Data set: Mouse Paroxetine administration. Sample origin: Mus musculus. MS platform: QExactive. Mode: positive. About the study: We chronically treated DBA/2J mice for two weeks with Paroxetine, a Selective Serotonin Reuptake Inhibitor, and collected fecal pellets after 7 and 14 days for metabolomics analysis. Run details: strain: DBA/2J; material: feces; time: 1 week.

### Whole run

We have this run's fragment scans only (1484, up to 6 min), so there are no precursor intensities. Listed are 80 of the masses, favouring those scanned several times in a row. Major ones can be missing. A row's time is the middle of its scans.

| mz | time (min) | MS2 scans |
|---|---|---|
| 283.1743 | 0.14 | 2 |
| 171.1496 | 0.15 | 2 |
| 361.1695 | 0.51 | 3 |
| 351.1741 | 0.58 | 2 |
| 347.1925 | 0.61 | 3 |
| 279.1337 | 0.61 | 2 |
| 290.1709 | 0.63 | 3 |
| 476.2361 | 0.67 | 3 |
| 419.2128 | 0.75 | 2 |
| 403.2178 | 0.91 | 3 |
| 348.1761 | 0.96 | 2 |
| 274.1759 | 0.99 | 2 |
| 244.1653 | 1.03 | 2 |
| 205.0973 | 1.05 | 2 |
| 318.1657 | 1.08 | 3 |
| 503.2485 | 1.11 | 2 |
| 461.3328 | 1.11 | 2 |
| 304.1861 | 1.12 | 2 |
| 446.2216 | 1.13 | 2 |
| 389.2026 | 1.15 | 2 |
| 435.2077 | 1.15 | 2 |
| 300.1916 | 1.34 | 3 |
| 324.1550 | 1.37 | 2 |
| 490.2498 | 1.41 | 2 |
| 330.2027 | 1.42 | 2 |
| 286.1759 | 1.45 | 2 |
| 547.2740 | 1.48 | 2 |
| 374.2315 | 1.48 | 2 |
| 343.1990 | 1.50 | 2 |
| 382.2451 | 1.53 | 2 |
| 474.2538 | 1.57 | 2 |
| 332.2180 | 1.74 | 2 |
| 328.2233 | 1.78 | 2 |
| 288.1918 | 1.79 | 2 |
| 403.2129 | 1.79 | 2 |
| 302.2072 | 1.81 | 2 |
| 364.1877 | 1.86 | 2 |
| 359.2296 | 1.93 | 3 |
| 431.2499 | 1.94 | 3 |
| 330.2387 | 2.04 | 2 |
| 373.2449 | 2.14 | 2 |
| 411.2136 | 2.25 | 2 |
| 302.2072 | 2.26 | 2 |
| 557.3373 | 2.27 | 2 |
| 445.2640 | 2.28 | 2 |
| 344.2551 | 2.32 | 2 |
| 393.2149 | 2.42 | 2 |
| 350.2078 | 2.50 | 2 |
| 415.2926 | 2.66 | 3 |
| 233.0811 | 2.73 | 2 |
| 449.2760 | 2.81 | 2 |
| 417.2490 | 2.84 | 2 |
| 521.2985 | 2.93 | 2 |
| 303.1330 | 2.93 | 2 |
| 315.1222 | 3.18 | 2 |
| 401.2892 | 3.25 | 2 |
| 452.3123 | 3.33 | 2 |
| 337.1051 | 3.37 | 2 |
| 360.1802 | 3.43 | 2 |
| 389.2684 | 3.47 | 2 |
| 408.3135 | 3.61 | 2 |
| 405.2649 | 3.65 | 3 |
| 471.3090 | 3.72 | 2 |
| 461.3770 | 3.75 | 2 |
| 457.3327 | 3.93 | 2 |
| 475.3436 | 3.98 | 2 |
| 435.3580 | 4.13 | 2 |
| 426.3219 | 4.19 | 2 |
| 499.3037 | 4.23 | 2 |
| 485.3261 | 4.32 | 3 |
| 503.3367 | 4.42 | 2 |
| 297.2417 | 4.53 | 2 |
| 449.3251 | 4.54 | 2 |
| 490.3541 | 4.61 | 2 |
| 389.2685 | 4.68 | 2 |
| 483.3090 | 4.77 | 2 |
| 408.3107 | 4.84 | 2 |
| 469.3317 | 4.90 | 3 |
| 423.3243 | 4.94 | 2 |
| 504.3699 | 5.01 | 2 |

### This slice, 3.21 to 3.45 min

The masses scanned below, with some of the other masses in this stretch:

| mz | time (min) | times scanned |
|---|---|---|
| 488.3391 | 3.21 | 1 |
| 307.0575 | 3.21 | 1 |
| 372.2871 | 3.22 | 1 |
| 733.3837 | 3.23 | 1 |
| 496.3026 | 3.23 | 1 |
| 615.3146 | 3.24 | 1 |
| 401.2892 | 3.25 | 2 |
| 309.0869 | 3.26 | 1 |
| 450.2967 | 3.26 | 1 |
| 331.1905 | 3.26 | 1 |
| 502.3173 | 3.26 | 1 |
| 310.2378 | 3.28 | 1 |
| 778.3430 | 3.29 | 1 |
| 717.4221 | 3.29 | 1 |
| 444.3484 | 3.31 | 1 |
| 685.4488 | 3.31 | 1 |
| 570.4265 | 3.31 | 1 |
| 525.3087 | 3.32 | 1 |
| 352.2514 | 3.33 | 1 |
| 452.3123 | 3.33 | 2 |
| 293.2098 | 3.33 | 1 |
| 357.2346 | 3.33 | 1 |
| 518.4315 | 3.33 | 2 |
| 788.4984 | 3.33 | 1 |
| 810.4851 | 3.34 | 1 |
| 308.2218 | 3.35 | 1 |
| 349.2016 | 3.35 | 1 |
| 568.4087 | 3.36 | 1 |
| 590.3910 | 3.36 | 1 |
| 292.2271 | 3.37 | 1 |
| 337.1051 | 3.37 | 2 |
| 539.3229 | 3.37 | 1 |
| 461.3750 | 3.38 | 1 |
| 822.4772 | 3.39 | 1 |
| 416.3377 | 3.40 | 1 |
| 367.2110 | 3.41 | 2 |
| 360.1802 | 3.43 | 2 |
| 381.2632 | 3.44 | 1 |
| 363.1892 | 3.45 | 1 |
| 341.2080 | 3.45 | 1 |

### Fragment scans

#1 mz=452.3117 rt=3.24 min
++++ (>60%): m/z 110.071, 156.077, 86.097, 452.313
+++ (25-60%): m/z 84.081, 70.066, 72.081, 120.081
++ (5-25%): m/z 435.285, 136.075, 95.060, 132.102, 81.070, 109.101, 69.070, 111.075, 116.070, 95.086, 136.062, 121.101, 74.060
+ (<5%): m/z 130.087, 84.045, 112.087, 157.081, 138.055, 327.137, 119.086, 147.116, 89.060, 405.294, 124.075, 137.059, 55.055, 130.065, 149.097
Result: Ion C24H42N3O5+, likely [M+H]+ of C24H41N3O5; structure open. (p = 0.75).
Chance of each structure for C24H41N3O5 [M+H]+: 7% O=C(O)CCCCCCCCCCCCCCCCC(=O)NC(Cc1cnc[nH]1)C(=O)O (in silico) | 5% O=C(CCCCCCCC1OC1CCCCCCCCO)NC(Cc1cnc[nH]1)C(=O)O (in silico) | 88% something else
Fragment ions: 452.313 C24H42N3O5+ precursor | 435.285 C24H39N2O5+ (NH3 lost) | 156.077 C6H10N3O2+ | 147.116 C11H15+ | 138.055 C7H8NO2+ | 137.059 C8H9O2+ | 136.075 C8H10NO+ | 132.102 C6H14NO2+ | 130.087 C6H12NO2+ | 130.065 C9H8N+ | 124.075 C7H10NO+ | 121.101 C9H13+ | 119.086 C9H11+ | 116.070 C5H10NO2+ | 112.087 C5H10N3+ | 110.071 C5H8N3+ | 109.101 C8H13+ | 95.086 C7H11+ | 95.060 C5H7N2+ | 86.097 C5H12N+ | 84.081 C5H10N+ | 84.045 C4H6NO+ | 81.070 C6H9+ | 74.060 C3H8NO+ | 72.081 C4H10N+ | 70.066 C4H8N+ | 69.070 C5H9+ | 55.055 C4H7+

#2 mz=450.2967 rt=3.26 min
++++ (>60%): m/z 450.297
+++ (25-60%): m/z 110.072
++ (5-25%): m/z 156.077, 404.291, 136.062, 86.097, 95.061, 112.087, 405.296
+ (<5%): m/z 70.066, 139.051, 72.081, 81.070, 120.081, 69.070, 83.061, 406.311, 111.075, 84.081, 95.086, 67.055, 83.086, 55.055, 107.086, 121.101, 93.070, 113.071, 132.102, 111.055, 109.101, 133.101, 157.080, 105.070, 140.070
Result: Ion C24H40N3O5+, likely [M+H]+ of C24H39N3O5; structure open. (p = 0.75).
Fragment ions: 450.297 C24H40N3O5+ precursor | 404.291 C23H38N3O3+ (CH2O2 lost) | 156.077 C6H10N3O2+ | 139.051 C6H7N2O2+ | 112.087 C5H10N3+ | 110.072 C5H8N3+ | 95.086 C7H11+ | 95.061 C5H7N2+ | 86.097 C5H12N+ | 84.081 C5H10N+ | 83.086 C6H11+ | 83.061 C4H7N2+ | 81.070 C6H9+ | 72.081 C4H10N+ | 70.066 C4H8N+ | 69.070 C5H9+ | 67.055 C5H7+

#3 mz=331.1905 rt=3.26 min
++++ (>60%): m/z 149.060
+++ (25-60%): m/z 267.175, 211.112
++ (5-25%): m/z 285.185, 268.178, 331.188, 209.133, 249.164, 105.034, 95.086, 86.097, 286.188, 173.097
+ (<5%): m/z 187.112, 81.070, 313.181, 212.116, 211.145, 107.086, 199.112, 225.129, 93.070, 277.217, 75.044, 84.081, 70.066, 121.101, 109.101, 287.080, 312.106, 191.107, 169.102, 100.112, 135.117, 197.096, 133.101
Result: Tentatively 15-Hydroxy-7-oxodehydroabietic acid, CC(C)(O)c1ccc2c(c1)C(=O)CC1C(C)(C(=O)O)CCCC21C or a related isomer (C20H26O4, [M+H]+). (p = 0.62).
Chance of each structure for C20H26O4 [M+H]+: 23% 15-Hydroxy-7-oxodehydroabietic acid, CC(C)(O)c1ccc2c(c1)C(=O)CC1C(C)(C(=O)O)CCCC21C | 12% C=C(CO)c1ccc2c(c1)C(O)CC1C(C)(C(=O)O)CCCC21C | 65% something else
Fragment ions: 331.188 C20H27O4+ precursor | 313.181 C20H25O3+ (H2O lost) | 285.185 C19H25O2+ (CH2O2 lost) | 267.175 C19H23O+ (CH2O2 + H2O lost) | 249.164 C19H21+ | 211.112 C15H15O+ | 209.133 C16H17+ | 187.112 C13H15O+ | 173.097 C12H13O+ | 149.060 C9H9O2+ | 105.034 C7H5O+ | 95.086 C7H11+ | 81.070 C6H9+

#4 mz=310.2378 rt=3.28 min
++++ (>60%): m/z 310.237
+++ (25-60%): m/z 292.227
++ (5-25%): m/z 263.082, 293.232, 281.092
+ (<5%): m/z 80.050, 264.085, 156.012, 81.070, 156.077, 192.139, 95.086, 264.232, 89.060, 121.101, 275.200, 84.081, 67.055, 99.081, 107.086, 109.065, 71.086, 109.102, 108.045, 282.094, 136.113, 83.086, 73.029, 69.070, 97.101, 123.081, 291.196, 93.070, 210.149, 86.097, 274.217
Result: Composition C18H32NO3+; not identified further. (p = 0.96).
Fragment ions: 310.237 C18H32NO3+ precursor | 292.227 C18H30NO2+ (H2O lost) | 275.200 C18H27O2+ (H2O + NH3 lost) | 264.232 C17H30NO+ (CH2O2 lost) | 192.139 C12H18NO+ | 121.101 C9H13+ | 95.086 C7H11+ | 81.070 C6H9+ | 80.050 C5H6N+

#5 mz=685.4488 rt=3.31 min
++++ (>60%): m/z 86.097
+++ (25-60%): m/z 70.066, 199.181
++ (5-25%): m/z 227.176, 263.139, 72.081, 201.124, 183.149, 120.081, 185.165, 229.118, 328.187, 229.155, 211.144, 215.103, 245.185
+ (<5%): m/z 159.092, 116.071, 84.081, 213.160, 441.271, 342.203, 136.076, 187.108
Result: Composition C33H61N6O9+; not identified further. (p = 0.98).
Fragment ions: 328.187 C15H26N3O5+ | 263.139 C14H19N2O3+ | 245.185 C12H25N2O3+ | 229.155 C11H21N2O3+ | 229.118 C10H17N2O4+ | 227.176 C12H23N2O2+ | 211.144 C11H19N2O2+ | 201.124 C9H17N2O3+ | 199.181 C11H23N2O+ | 185.165 C10H21N2O+ | 183.149 C10H19N2O+ | 159.092 C10H11N2+ | 116.071 C5H10NO2+ | 86.097 C5H12N+ | 72.081 C4H10N+ | 70.066 C4H8N+

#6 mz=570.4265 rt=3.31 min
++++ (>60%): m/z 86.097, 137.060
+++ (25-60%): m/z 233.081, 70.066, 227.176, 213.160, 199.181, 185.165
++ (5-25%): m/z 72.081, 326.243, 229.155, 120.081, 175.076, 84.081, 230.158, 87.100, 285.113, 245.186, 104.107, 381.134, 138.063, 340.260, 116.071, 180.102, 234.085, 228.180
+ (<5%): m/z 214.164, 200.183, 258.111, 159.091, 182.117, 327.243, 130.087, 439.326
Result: Ion C29H56N5O6+, likely [M+H]+ of C29H55N5O6; structure open. (p = 0.94).
Fragment ions: 340.260 C18H34N3O3+ | 326.243 C17H32N3O3+ | 245.186 C12H25N2O3+ | 233.081 C13H13O4+ | 229.155 C11H21N2O3+ | 227.176 C12H23N2O2+ | 213.160 C11H21N2O2+ | 199.181 C11H23N2O+ | 185.165 C10H21N2O+ | 180.102 C10H14NO2+ | 175.076 C11H11O2+ | 137.060 C8H9O2+ | 116.071 C5H10NO2+ | 104.107 C5H14NO+ | 86.097 C5H12N+ | 84.081 C5H10N+ | 72.081 C4H10N+ | 70.066 C4H8N+

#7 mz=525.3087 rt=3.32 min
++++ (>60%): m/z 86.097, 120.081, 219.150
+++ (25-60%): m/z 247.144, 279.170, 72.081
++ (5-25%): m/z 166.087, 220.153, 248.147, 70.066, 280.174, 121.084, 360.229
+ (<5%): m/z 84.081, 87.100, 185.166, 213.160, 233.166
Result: Ion C29H41N4O5+, likely [M+H]+ of C29H40N4O5; structure open. (p = 0.99).
Chance of each structure for C29H40N4O5 [M+H]+: 18% CC(C)CC(NC(=O)C(NC(=O)C(N)Cc1ccccc1)C(C)C)C(=O)NC(Cc1ccccc1)C(=O)O (in silico) | 5% CCC(C)C(NC(=O)C(NC(=O)C(N)Cc1ccccc1)C(C)C)C(=O)NC(Cc1ccccc1)C(=O)O (in silico) | 77% something else
Fragment ions: 360.229 C20H30N3O3+ | 279.170 C15H23N2O3+ | 247.144 C14H19N2O2+ | 219.150 C13H19N2O+ | 166.087 C9H12NO2+ | 86.097 C5H12N+ | 72.081 C4H10N+ | 70.066 C4H8N+

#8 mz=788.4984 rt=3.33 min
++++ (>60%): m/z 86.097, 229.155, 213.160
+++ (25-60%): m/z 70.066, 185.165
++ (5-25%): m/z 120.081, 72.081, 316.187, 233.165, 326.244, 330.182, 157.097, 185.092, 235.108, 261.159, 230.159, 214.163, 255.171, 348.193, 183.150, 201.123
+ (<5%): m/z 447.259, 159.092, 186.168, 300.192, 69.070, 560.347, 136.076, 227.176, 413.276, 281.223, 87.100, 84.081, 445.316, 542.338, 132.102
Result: Fragments with one fitting formula: 157.097 C7H13N2O2+, 86.097 C5H12N+, 72.081 C4H10N+, 70.066 C4H8N+. No confident formula. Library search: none.

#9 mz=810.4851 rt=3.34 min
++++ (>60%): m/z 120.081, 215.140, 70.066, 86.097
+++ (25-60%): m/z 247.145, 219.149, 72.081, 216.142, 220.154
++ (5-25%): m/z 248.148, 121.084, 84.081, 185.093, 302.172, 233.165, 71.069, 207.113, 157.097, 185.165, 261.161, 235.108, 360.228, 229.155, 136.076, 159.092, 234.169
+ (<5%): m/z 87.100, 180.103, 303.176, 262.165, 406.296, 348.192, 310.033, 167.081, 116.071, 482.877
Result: Fragments with one fitting formula: 159.092 C10H11N2+, 157.097 C7H13N2O2+, 136.076 C8H10NO+, 86.097 C5H12N+, 84.081 C5H10N+, 72.081 C4H10N+, 70.066 C4H8N+. No confident formula. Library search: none.

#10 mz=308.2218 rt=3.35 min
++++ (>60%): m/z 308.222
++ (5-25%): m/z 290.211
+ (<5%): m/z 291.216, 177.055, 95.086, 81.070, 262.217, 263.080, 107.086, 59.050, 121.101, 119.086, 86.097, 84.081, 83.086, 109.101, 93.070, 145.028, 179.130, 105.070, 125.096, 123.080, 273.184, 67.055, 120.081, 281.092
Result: Composition C18H30NO3+; not identified further. (p = 0.99).
Fragment ions: 308.222 C18H30NO3+ precursor | 290.211 C18H28NO2+ (H2O lost) | 262.217 C17H28NO+ (CH2O2 lost) | 95.086 C7H11+ | 81.070 C6H9+

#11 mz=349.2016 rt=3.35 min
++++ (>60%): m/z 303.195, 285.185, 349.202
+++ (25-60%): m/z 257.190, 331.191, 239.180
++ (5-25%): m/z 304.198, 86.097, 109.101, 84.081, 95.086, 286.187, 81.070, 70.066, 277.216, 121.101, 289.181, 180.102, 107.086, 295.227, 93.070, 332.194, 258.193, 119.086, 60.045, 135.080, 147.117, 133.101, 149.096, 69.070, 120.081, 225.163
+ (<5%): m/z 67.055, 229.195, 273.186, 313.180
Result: Ion C20H29O5+; neutral C20H28O5, RDBE 7; structure open.
Fragment ions: 349.202 C20H29O5+ precursor | 331.191 C20H27O4+ (H2O lost) | 313.180 C20H25O3+ (2 H2O lost) | 303.195 C19H27O3+ (CH2O2 lost) | 289.181 C18H25O3+ (C2H4O2 lost) | 285.185 C19H25O2+ (CH2O2 + H2O lost) | 277.216 C18H29O2+ (C2O3 lost) | 273.186 C18H25O2+ (C2H4O3 lost) | 257.190 C18H25O+ (C2H4O4 lost) | 239.180 C18H23+ | 229.195 C17H25+ | 149.096 C10H13O+ | 147.117 C11H15+ | 135.080 C9H11O+ | 133.101 C10H13+ | 121.101 C9H13+ | 119.086 C9H11+ | 109.101 C8H13+ | 107.086 C8H11+ | 95.086 C7H11+ | 93.070 C7H9+ | 81.070 C6H9+ | 69.070 C5H9+ | 67.055 C5H7+

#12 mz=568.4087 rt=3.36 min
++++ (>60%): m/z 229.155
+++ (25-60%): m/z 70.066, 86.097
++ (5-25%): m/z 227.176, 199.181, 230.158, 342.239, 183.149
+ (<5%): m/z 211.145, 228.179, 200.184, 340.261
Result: Ion C29H54N5O6+, likely [M+H]+ of C29H53N5O6; structure open. (p = 0.97).
Fragment ions: 342.239 C17H32N3O4+ | 229.155 C11H21N2O3+ | 227.176 C12H23N2O2+ | 199.181 C11H23N2O+ | 183.149 C10H19N2O+ | 86.097 C5H12N+ | 70.066 C4H8N+

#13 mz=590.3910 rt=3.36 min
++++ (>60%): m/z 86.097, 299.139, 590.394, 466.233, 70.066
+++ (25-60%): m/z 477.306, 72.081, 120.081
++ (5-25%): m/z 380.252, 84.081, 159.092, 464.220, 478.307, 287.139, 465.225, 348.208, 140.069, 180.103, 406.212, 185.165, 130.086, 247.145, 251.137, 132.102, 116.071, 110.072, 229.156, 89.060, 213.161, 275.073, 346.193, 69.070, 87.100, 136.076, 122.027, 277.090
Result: Appears at about the same time as scan 12, and together they fit one molecule, C29H53N5O6, as [M+H]+ there and [M+Na]+ here. From this scan alone: Fragments with one fitting formula: 159.092 C10H11N2+, 136.076 C8H10NO+, 130.086 C6H12NO2+, 116.071 C5H10NO2+, 89.060 C4H9O2+, 86.097 C5H12N+, 84.081 C5H10N+, 72.081 C4H10N+, 70.066 C4H8N+, 69.070 C5H9+. No confident formula. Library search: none.

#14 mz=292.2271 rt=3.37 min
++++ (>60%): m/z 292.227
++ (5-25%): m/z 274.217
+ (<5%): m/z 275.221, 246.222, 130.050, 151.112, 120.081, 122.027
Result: Ion C18H30NO2+, likely [M+H]+ of C18H29NO2; structure open. (p = 0.96).
Fragment ions: 292.227 C18H30NO2+ precursor | 274.217 C18H28NO+ (H2O lost) | 246.222 C17H28N+ (CH2O2 lost) | 151.112 C10H15O+

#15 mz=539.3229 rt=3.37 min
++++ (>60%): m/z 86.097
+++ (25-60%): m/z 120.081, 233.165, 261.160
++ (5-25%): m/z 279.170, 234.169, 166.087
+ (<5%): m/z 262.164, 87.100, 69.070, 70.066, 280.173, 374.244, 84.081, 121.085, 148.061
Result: Composition C30H43N4O5+; not identified further. (p = 1.00). Class: Polypeptides.
Fragment ions: 279.170 C15H23N2O3+ | 261.160 C15H21N2O2+ | 233.165 C14H21N2O+ | 166.087 C9H12NO2+ | 86.097 C5H12N+

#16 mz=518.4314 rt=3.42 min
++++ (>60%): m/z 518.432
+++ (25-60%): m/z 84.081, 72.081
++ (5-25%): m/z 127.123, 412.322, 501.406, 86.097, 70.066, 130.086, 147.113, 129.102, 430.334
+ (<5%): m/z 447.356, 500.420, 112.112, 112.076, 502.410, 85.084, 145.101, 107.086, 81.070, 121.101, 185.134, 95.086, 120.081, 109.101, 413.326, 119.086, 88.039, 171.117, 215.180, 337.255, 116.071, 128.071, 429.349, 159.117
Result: Ion C31H56N3O3+, likely [M+H]+ of C31H55N3O3; structure open. (p = 0.92). Class: Steroids and steroid derivatives.
Chance of each structure for C31H55N3O3 [M+H]+: 10% CC(=CCC(=O)NCCCNCCCCN)C1CCC2C3C(O)CC4CC(O)CCC4(C)C3CCC12C (in silico) | 90% something else
Fragment ions: 518.432 C31H56N3O3+ precursor | 501.406 C31H53N2O3+ (NH3 lost) | 500.420 C31H54N3O2+ (H2O lost) | 430.334 C27H44NO3+ (C4H12N2 lost) | 147.113 C6H15N2O2+ | 145.101 C11H13+ | 130.086 C6H12NO2+ | 127.123 C7H15N2+ | 112.112 C7H14N+ | 112.076 C6H10NO+ | 107.086 C8H11+ | 86.097 C5H12N+ | 84.081 C5H10N+ | 72.081 C4H10N+ | 70.066 C4H8N+

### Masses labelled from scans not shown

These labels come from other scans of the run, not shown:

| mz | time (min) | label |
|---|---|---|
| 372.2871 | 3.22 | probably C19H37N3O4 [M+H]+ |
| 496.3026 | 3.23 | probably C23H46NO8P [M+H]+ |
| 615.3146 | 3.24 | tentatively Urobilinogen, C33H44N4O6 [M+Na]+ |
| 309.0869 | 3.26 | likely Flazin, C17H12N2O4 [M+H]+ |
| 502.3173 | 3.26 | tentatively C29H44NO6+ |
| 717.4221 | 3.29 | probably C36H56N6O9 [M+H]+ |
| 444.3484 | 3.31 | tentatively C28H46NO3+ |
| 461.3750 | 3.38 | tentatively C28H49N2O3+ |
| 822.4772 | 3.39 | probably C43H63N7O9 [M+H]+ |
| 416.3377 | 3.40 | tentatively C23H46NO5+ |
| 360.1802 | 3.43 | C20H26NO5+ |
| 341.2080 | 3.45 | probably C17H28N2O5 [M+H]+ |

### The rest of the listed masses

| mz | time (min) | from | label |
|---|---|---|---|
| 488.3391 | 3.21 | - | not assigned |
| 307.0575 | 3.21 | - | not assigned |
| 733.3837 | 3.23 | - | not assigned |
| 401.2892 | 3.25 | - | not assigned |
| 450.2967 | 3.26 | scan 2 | probably C24H39N3O5 [M+H]+ |
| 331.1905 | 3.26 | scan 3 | tentatively 15-Hydroxy-7-oxodehydroabietic acid or an isomer, C20H26O4 [M+H]+ |
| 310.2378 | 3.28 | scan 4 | C18H32NO3+ |
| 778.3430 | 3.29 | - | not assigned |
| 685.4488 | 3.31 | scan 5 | C33H61N6O9+ |
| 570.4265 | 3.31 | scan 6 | probably C29H55N5O6 [M+H]+ |
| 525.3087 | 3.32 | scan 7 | probably C29H40N4O5 [M+H]+ |
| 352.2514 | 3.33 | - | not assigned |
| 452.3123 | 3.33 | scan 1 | probably C24H41N3O5 [M+H]+ |
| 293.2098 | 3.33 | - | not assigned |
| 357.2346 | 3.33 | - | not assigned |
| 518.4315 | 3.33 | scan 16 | probably C31H55N3O3 [M+H]+ |
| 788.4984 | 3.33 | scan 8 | not assigned |
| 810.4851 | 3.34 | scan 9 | not assigned |
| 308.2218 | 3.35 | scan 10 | C18H30NO3+ |
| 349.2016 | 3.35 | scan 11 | C20H29O5+ |
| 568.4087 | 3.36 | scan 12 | probably C29H53N5O6 [M+H]+ |
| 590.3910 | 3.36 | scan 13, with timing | probably [M+Na]+ of the molecule that gives 568.4087 (C29H53N5O6) |
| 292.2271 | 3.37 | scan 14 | probably C18H29NO2 [M+H]+ |
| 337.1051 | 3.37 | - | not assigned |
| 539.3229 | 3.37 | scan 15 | C30H43N4O5+ |
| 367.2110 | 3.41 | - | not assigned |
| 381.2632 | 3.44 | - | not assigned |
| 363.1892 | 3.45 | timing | probably [M+Na]+ of the molecule that gives 341.2080 (C17H28N2O5) |

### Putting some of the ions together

- At 3.36 min, 2 masses probably come from one molecule, C29H53N5O6: 568.4087 [M+H]+ and 590.3910 [M+Na]+.
- At 3.45 min, 2 masses probably come from one molecule, C17H28N2O5: 341.2080 [M+H]+ and 363.1892 [M+Na]+.